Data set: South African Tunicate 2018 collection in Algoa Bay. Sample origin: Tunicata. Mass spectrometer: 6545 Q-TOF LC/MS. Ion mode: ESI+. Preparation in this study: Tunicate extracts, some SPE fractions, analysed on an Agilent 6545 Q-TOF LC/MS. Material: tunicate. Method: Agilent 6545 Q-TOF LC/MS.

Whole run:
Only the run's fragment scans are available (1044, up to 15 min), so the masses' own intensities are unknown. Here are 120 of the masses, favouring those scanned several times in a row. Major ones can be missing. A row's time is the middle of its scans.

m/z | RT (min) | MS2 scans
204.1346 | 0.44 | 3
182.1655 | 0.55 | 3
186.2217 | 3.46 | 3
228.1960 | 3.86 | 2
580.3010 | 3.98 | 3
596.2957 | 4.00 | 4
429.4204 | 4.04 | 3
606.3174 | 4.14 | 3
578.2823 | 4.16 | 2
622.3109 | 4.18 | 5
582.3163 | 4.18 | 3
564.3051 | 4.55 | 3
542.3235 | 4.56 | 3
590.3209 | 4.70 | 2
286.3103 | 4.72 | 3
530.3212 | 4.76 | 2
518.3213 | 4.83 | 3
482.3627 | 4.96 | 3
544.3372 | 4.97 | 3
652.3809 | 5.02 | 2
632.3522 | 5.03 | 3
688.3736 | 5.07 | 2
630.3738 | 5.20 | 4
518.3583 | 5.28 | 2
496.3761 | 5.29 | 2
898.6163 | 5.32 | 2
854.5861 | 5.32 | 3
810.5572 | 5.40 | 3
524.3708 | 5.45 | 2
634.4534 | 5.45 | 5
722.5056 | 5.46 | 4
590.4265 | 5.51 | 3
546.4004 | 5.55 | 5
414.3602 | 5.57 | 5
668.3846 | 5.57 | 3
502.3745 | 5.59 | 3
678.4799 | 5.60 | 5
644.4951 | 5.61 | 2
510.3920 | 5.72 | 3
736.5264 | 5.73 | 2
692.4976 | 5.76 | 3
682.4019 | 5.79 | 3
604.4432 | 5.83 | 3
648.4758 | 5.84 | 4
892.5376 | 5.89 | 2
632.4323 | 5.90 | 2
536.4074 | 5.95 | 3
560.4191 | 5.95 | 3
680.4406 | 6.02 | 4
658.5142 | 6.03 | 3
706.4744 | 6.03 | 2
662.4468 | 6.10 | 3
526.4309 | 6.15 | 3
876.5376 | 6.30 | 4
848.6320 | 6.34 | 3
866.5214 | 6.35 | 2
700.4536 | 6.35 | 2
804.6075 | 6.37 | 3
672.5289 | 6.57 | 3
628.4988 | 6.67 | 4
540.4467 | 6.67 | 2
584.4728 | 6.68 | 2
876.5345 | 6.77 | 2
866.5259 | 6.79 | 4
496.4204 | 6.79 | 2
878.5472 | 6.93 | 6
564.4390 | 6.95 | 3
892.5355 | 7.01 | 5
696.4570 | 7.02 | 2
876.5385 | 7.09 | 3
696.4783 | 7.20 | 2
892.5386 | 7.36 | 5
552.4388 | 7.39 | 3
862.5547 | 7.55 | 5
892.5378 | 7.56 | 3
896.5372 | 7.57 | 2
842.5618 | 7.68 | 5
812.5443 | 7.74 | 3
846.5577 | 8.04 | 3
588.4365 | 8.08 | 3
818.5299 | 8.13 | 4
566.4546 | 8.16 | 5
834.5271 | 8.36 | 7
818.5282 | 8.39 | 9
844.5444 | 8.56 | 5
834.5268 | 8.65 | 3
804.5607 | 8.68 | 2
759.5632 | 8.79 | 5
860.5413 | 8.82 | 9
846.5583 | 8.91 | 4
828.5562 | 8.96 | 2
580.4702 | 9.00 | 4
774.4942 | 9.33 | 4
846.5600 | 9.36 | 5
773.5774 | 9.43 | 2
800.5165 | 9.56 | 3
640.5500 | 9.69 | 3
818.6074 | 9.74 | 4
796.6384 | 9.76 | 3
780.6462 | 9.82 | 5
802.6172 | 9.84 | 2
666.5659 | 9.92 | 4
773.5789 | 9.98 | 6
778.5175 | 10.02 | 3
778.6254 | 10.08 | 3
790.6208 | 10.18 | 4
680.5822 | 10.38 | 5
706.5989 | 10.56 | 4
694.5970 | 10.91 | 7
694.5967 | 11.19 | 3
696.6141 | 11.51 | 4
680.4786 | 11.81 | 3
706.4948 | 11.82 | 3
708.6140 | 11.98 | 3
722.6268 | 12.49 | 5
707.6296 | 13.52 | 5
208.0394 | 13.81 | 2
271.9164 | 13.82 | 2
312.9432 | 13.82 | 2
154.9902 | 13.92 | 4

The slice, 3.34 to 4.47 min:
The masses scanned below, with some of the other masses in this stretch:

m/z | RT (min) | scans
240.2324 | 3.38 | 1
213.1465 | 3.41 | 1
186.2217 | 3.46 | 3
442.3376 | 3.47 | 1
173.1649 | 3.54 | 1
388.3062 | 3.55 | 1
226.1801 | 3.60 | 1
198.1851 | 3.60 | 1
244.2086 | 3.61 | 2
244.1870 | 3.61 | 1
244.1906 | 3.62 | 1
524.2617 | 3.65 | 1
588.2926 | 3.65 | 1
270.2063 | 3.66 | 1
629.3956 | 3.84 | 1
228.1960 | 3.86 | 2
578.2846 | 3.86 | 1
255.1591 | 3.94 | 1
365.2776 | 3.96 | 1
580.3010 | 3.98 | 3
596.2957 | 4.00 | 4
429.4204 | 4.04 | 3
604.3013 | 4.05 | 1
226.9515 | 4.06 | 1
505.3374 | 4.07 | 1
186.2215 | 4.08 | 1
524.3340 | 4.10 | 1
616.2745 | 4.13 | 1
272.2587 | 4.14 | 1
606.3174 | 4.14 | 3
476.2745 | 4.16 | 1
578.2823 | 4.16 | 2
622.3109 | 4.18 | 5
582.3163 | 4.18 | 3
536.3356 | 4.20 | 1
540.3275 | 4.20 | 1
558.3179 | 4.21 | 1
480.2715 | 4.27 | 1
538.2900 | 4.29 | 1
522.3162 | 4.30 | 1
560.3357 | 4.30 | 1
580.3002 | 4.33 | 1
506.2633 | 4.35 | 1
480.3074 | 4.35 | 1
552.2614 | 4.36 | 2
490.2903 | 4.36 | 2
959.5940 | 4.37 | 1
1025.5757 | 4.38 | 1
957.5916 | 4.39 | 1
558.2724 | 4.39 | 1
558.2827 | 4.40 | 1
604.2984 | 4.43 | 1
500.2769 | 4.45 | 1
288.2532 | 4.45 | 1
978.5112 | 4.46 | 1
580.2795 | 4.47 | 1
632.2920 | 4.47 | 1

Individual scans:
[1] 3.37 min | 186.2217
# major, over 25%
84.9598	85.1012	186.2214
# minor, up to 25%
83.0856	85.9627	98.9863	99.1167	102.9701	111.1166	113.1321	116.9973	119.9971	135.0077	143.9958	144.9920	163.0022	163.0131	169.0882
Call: Ion formula C12H28N+; adduct and structure open. Likely class: Organonitrogen compounds.
Peaks: 186.2214: C12H28N+ (precursor); 113.1321: C8H17+ (loss of C4H11N); 99.1167: C7H15+ (loss of C5H13N); 85.1012: C6H13+

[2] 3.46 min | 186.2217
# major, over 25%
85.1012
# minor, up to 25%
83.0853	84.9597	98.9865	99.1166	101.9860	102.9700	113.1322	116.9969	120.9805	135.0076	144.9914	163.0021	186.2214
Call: Ion formula C12H28N+; adduct and structure open.
Peaks: 186.2214: C12H28N+ (precursor); 99.1166: C7H15+ (loss of C5H13N); 85.1012: C6H13+

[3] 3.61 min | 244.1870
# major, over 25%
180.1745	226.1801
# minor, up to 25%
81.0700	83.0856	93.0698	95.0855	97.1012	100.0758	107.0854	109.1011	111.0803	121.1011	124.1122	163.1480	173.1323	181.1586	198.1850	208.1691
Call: No confident formula. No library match.

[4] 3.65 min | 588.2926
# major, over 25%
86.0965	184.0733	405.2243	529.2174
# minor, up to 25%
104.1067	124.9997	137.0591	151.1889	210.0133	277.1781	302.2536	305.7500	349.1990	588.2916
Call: Ion formula probably C28H47NO10P+.
Peaks: 588.2916: C28H47NO10P+ (precursor); 529.2174: C25H38O10P+ (loss of C3H9N); 405.2243: C16H38O9P+; 137.0591: C8H9O2+; 124.9997: C2H6O4P+; 104.1067: C5H14NO+; 86.0965: C5H12N+

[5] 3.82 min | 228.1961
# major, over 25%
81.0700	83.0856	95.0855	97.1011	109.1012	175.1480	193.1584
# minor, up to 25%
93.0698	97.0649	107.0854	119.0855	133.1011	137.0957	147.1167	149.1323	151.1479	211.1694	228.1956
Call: Ion formula C13H26NO2+; adduct and structure open. Likely class: Fatty Acyls.
Peaks: 228.1956: C13H26NO2+ (precursor); 211.1694: C13H23O2+ (loss of NH3); 193.1584: C13H21O+ (loss of H2O + NH3); 175.1480: C13H19+ (loss of 2 H2O + NH3); 151.1479: C11H19+ (loss of C2H7NO2); 149.1323: C11H17+; 147.1167: C11H15+; 133.1011: C10H13+; 119.0855: C9H11+; 109.1012: C8H13+; 107.0854: C8H11+; 97.1011: C7H13+; 97.0649: C6H9O+; 95.0855: C7H11+; 93.0698: C7H9+; 83.0856: C6H11+; 81.0700: C6H9+

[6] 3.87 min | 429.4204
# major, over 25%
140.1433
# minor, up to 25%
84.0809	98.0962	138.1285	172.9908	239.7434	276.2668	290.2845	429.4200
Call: Ion formula C29H53N2+; adduct and structure open.
Peaks: 429.4200: C29H53N2+ (precursor); 290.2845: C20H36N+; 140.1433: C9H18N+

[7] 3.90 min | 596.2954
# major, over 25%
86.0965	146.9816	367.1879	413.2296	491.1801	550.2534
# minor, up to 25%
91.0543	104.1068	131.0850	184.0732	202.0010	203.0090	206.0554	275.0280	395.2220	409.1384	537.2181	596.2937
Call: Ion formula probably C28H48NNaO9P+. The call may need more than this one scan.
Peaks: 596.2937: C28H48NNaO9P+ (precursor); 550.2534: C26H42NNaO8P+ (loss of C2H6O); 409.1384: C18H27NaO7P+; 395.2220: C25H31O4+; 275.0280: C8H13NaO7P+; 146.9816: C2H5NaO4P+; 131.0850: C10H11+; 104.1068: C5H14NO+; 91.0543: C7H7+; 86.0965: C5H12N+

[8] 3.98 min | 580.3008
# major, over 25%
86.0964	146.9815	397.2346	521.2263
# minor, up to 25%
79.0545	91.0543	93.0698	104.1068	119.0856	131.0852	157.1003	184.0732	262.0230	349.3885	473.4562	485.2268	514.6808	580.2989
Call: Tentatively the lipid LPC 20:5;O (C28H48NO8P, [M+Na]+).
Peaks: 580.2989: C28H48NNaO8P+ (precursor); 521.2263: C25H39NaO8P+ (loss of C3H9N); 146.9815: C2H5NaO4P+; 104.1068: C5H14NO+; 93.0698: C7H9+; 86.0964: C5H12N+

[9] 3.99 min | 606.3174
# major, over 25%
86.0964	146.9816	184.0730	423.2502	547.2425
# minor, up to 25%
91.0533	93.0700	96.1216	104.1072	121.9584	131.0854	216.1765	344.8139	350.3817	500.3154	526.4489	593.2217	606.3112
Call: Likely the lipid PC 22:5 (C30H50NO8P, [M+Na]+).
Peaks: 606.3112: C30H50NNaO8P+ (precursor); 547.2425: C27H41NaO8P+ (loss of C3H9N); 500.3154: C26H47NO6P+; 146.9816: C2H5NaO4P+; 131.0854: C10H11+; 93.0700: C7H9+; 86.0964: C5H12N+

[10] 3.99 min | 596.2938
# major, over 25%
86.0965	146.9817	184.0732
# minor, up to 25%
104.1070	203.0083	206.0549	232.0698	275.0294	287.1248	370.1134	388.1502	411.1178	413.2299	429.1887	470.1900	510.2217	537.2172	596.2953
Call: Ion formula probably C28H48NNaO9P+. Another ion of the same compound would help confirm this.
Peaks: 596.2953: C28H48NNaO9P+ (precursor); 510.2217: C23H38NNaO8P+ (loss of C5H10O); 470.1900: C20H34NNaO8P+; 411.1178: C17H25NaO8P+; 388.1502: C15H28NNaO7P+; 275.0294: C8H13NaO7P+; 206.0549: C5H14NNaO4P+; 203.0083: C5H9NaO5P+; 146.9817: C2H5NaO4P+; 104.1070: C5H14NO+; 86.0965: C5H12N+

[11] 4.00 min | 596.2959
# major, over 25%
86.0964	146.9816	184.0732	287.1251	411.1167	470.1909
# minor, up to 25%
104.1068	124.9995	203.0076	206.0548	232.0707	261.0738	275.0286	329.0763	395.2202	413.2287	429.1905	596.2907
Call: Ion formula probably C28H48NNaO9P+. Likely class: Glycerophospholipids. Another ion of the same compound would help confirm this.
Peaks: 596.2907: C28H48NNaO9P+ (precursor); 470.1909: C20H34NNaO8P+; 411.1167: C17H25NaO8P+; 329.0763: C12H19NaO7P+; 275.0286: C8H13NaO7P+; 232.0707: C7H16NNaO4P+; 206.0548: C5H14NNaO4P+; 146.9816: C2H5NaO4P+; 104.1068: C5H14NO+; 86.0964: C5H12N+

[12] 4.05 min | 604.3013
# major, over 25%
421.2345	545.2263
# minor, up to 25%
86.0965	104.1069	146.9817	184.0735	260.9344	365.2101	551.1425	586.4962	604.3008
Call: Ion formula C30H48NNaO8P+; adduct and structure open. Another ion of the same compound would help confirm this.
Peaks: 604.3008: C30H48NNaO8P+ (precursor); 545.2263: C27H39NaO8P+ (loss of C3H9N); 146.9817: C2H5NaO4P+; 104.1069: C5H14NO+; 86.0965: C5H12N+

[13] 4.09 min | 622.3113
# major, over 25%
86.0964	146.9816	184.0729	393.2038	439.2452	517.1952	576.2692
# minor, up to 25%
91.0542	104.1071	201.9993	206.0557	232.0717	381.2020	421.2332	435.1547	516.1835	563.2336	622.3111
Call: Tentatively the lipid PC 22:5;O (C30H50NO9P, [M+Na]+).
Peaks: 622.3111: C30H50NNaO9P+ (precursor); 576.2692: C28H44NNaO8P+ (loss of C2H6O); 435.1547: C20H29NaO7P+; 232.0717: C7H16NNaO4P+; 206.0557: C5H14NNaO4P+; 146.9816: C2H5NaO4P+; 104.1071: C5H14NO+; 91.0542: C7H7+; 86.0964: C5H12N+

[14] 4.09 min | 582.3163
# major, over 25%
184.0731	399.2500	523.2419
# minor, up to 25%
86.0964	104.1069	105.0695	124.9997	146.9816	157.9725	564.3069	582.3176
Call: Ion formula probably C30H49NO8P+. Likely class: Glycerophospholipids.
Peaks: 582.3176: C30H49NO8P+ (precursor); 399.2500: C18H40O7P+; 124.9997: C2H6O4P+; 104.1069: C5H14NO+; 86.0964: C5H12N+

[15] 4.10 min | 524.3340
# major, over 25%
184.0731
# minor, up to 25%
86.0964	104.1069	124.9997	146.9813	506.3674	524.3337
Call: C25H51NO8P+; most likely C25H50NO8P as [M+H]+. No structure assigned. Likely class: Glycerophospholipids.
Peaks: 524.3337: C25H51NO8P+ (precursor); 124.9997: C2H6O4P+; 104.1069: C5H14NO+; 86.0964: C5H12N+

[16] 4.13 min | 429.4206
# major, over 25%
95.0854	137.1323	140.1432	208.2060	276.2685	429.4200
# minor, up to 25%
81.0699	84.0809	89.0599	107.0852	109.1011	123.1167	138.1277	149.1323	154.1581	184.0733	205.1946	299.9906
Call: [M+H]+ of C29H52N2; a weak lead is CC(C)=CCNCCCCN(CC=C(C)C)CC1C(C)=CCC2C(C)(C)CCCC12C or something close to it.
Ranked candidates for C29H52N2 [M+H]+: CC(C)=CCNCCCCN(CC=C(C)C)CC1C(C)=CCC2C(C)(C)CCCC12C, p=19%; CC(C)=CCCC(C)=CCCC(C)=CCNCCCCNCC=C(C)CCC=C(C)C (in silico), p=10%; none of these, p=71%
Peaks: 429.4200: C29H53N2+ (precursor); 276.2685: C19H34N+; 208.2060: C14H26N+; 154.1581: C10H20N+; 149.1323: C11H17+; 140.1432: C9H18N+; 138.1277: C9H16N+; 137.1323: C10H17+; 123.1167: C9H15+; 109.1011: C8H13+; 107.0852: C8H11+; 95.0854: C7H11+; 84.0809: C5H10N+; 81.0699: C6H9+

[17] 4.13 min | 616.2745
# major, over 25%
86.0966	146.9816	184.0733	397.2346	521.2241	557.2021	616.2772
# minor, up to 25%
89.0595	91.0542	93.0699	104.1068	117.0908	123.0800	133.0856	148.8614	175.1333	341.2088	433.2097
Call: Losses from the precursor: C3H9N to 557.2021. Fragments with one fitting formula: 133.0856 C6H13O3+, 117.0908 C6H13O2+, 104.1068 C5H14NO+, 93.0699 C7H9+, 89.0595 C4H9O2+, 86.0966 C5H12N+. Possible markers: 104.1068 (choline). No confident formula. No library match.

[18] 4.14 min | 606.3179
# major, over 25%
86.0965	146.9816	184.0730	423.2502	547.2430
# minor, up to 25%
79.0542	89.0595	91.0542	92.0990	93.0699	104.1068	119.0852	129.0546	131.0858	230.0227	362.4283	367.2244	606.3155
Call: Likely the lipid PC 22:5 (C30H50NO8P, [M+Na]+).
Peaks: 606.3155: C30H50NNaO8P+ (precursor); 547.2430: C27H41NaO8P+ (loss of C3H9N); 146.9816: C2H5NaO4P+; 104.1068: C5H14NO+; 91.0542: C7H7+; 86.0965: C5H12N+

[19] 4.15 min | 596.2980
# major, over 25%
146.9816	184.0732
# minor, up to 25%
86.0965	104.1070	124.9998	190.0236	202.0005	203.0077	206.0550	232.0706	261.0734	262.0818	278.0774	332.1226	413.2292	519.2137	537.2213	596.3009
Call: Ion formula probably C28H48NNaO9P+. Another ion of the same compound would help confirm this.
Peaks: 596.3009: C28H48NNaO9P+ (precursor); 537.2213: C25H39NaO9P+ (loss of C3H9N); 332.1226: C12H24NNaO6P+; 278.0774: C8H18NNaO6P+; 262.0818: C8H18NNaO5P+; 232.0706: C7H16NNaO4P+; 206.0550: C5H14NNaO4P+; 203.0077: C5H9NaO5P+; 146.9816: C2H5NaO4P+; 104.1070: C5H14NO+; 86.0965: C5H12N+

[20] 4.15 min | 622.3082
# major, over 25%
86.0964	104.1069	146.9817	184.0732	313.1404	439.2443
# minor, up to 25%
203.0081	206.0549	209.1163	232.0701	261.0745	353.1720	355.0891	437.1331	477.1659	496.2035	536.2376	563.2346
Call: Ion formula C30H50NNaO9P+; adduct and structure open. Likely class: Glycerophospholipids.
Peaks: 536.2376: C25H40NNaO8P+ (loss of C5H10O); 477.1659: C22H31NaO8P+; 437.1331: C19H27NaO8P+; 232.0701: C7H16NNaO4P+; 209.1163: C12H17O3+; 206.0549: C5H14NNaO4P+; 203.0081: C5H9NaO5P+; 146.9817: C2H5NaO4P+; 104.1069: C5H14NO+; 86.0964: C5H12N+

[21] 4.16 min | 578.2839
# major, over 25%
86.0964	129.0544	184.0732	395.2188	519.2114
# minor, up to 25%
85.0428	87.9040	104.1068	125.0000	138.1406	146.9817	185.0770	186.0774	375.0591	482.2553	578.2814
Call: Losses from the precursor: C3H9N to 519.2114. Fragments with one fitting formula: 129.0544 C6H9O3+, 104.1068 C5H14NO+, 86.0964 C5H12N+. No confident formula. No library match.

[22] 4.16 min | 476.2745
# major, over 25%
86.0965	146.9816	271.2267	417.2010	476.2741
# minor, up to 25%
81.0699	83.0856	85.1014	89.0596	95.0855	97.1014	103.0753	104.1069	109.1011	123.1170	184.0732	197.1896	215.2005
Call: Likely the lipid LPC 13:0 (C21H44NO7P, [M+Na]+).
Peaks: 476.2741: C21H44NNaO7P+ (precursor); 417.2010: C18H35NaO7P+ (loss of C3H9N); 271.2267: C16H31O3+; 215.2005: C13H27O2+; 197.1896: C13H25O+; 146.9816: C2H5NaO4P+; 109.1011: C8H13+; 95.0855: C7H11+; 86.0965: C5H12N+; 85.1014: C6H13+; 81.0699: C6H9+

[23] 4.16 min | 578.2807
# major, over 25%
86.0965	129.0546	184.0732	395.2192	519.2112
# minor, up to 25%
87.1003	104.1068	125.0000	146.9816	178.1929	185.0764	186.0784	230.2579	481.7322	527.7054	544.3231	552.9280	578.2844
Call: Fragments with one fitting formula: 129.0546 C6H9O3+, 104.1068 C5H14NO+, 86.0965 C5H12N+. Possible markers: 104.1068 (choline). No confident formula. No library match.

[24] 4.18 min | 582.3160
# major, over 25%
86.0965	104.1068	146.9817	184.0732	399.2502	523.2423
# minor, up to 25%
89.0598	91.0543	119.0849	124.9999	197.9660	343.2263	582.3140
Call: Ion formula C28H50NNaO8P+; adduct and structure open. Likely class: Glycerophospholipids.
Peaks: 582.3140: C28H50NNaO8P+ (precursor); 523.2423: C25H41NaO8P+ (loss of C3H9N); 146.9817: C2H5NaO4P+; 104.1068: C5H14NO+; 86.0965: C5H12N+

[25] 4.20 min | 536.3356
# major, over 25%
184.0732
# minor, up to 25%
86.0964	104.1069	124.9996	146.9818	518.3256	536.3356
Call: Tentatively the lipid LPC 18:2;O (C26H50NO8P, [M+H]+).
Peaks: 536.3356: C26H51NO8P+ (precursor); 124.9996: C2H6O4P+; 104.1069: C5H14NO+; 86.0964: C5H12N+

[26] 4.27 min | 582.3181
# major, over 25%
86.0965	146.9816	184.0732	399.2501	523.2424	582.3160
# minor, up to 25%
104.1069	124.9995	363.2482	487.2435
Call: Ion formula probably C28H50NNaO8P+. Another ion of the same compound would help confirm this.
Peaks: 582.3160: C28H50NNaO8P+ (precursor); 523.2424: C25H41NaO8P+ (loss of C3H9N); 146.9816: C2H5NaO4P+; 104.1069: C5H14NO+; 86.0965: C5H12N+

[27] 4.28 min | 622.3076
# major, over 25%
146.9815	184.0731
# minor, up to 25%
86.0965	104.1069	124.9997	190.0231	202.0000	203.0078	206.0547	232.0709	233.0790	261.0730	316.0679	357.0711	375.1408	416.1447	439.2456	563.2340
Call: Fragments with one fitting formula: 104.1069 C5H14NO+, 86.0965 C5H12N+. No confident formula. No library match.

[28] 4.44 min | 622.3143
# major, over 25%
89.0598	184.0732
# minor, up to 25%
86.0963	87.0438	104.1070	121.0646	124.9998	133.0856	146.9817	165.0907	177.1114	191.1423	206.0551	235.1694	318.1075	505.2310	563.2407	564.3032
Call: Fragments with one fitting formula: 133.0856 C6H13O3+, 121.0646 C8H9O+, 104.1070 C5H14NO+, 89.0598 C4H9O2+, 87.0438 C4H7O2+, 86.0963 C5H12N+. Possible markers: 133.0856 (polyethylene glycol unit), 104.1070 (choline), 89.0598 (polyethylene glycol unit). No confident formula. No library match.

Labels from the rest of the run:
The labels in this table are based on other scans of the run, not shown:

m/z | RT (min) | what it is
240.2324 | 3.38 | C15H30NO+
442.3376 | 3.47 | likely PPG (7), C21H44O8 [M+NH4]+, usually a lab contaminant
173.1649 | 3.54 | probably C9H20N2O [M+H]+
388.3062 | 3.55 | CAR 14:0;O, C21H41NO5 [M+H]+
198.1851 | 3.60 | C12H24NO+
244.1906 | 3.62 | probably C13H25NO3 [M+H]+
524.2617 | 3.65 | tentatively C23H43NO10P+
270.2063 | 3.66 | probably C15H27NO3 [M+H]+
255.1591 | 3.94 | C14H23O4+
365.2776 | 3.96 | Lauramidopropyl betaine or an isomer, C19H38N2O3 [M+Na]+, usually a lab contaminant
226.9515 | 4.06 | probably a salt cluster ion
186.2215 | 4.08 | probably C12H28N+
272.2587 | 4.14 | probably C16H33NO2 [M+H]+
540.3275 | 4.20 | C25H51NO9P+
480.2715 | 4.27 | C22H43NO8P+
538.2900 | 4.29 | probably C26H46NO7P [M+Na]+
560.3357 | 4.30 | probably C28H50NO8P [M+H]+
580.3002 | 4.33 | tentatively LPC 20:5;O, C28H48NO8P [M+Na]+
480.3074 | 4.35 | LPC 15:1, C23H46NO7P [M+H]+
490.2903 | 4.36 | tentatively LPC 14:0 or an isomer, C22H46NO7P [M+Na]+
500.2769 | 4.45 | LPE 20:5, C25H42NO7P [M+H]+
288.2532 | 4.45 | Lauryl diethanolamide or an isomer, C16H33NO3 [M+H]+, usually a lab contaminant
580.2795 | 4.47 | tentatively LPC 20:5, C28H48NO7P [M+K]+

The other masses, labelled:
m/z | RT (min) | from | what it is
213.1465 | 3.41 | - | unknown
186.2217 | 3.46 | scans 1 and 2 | C12H28N+
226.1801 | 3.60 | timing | probably [M+H-H2O]+ of the molecule that gives 244.1906 (C13H25NO3)
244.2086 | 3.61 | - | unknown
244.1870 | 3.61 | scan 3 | unknown
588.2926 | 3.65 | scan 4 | tentatively C28H47NO10P+
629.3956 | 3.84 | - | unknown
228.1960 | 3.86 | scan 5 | C13H26NO2+
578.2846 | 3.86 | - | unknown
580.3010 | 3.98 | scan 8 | tentatively LPC 20:5;O, C28H48NO8P [M+Na]+
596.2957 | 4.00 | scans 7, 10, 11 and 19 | tentatively C28H48NNaO9P+
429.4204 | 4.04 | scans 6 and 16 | tentatively CC(C)=CCNCCCCN(CC=C(C)C)CC1C(C)=CCC2C(C)(C)CCCC12C or an isomer, C29H52N2 [M+H]+
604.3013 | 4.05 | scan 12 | probably C30H48NNaO8P+
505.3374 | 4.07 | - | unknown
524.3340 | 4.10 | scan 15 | probably C25H50NO8P [M+H]+
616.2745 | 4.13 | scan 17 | unknown
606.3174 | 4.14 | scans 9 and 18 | likely PC 22:5, C30H50NO8P [M+Na]+
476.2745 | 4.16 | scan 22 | likely LPC 13:0, C21H44NO7P [M+Na]+, often an added standard
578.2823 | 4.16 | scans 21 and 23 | unknown
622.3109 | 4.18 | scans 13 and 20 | tentatively PC 22:5;O, C30H50NO9P [M+Na]+
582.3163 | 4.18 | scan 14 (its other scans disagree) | tentatively C30H49NO8P+
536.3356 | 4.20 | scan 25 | tentatively LPC 18:2;O, C26H50NO8P [M+H]+
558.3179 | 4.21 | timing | probably [M+Na]+ of the molecule that gives 536.3356 (tentatively LPC 18:2;O)
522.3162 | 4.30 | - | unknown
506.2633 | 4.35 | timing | probably [M+K]+ of the molecule that gives 490.2903 (tentatively LPC 14:0 or an isomer)
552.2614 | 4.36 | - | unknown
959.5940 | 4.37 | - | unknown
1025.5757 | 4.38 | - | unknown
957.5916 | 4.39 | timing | probably [2M+Na]+ of the molecule that gives 490.2903 (tentatively LPC 14:0 or an isomer)
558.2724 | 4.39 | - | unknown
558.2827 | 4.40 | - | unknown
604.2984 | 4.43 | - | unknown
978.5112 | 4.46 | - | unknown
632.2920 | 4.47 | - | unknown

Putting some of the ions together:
- At 3.62 min, 2 masses probably come from one molecule, C13H25NO3: 244.1906 [M+H]+ and 226.1801 [M+H-H2O]+.
- At 4.20 min, 2 masses probably come from one molecule, tentatively LPC 18:2;O (C26H50NO8P): 536.3356 [M+H]+ and 558.3179 [M+Na]+.
- At 4.36 min, 3 masses probably come from one molecule, tentatively LPC 14:0 or an isomer (C22H46NO7P): 490.2903 [M+Na]+, 506.2633 [M+K]+ and 957.5916 [2M+Na]+.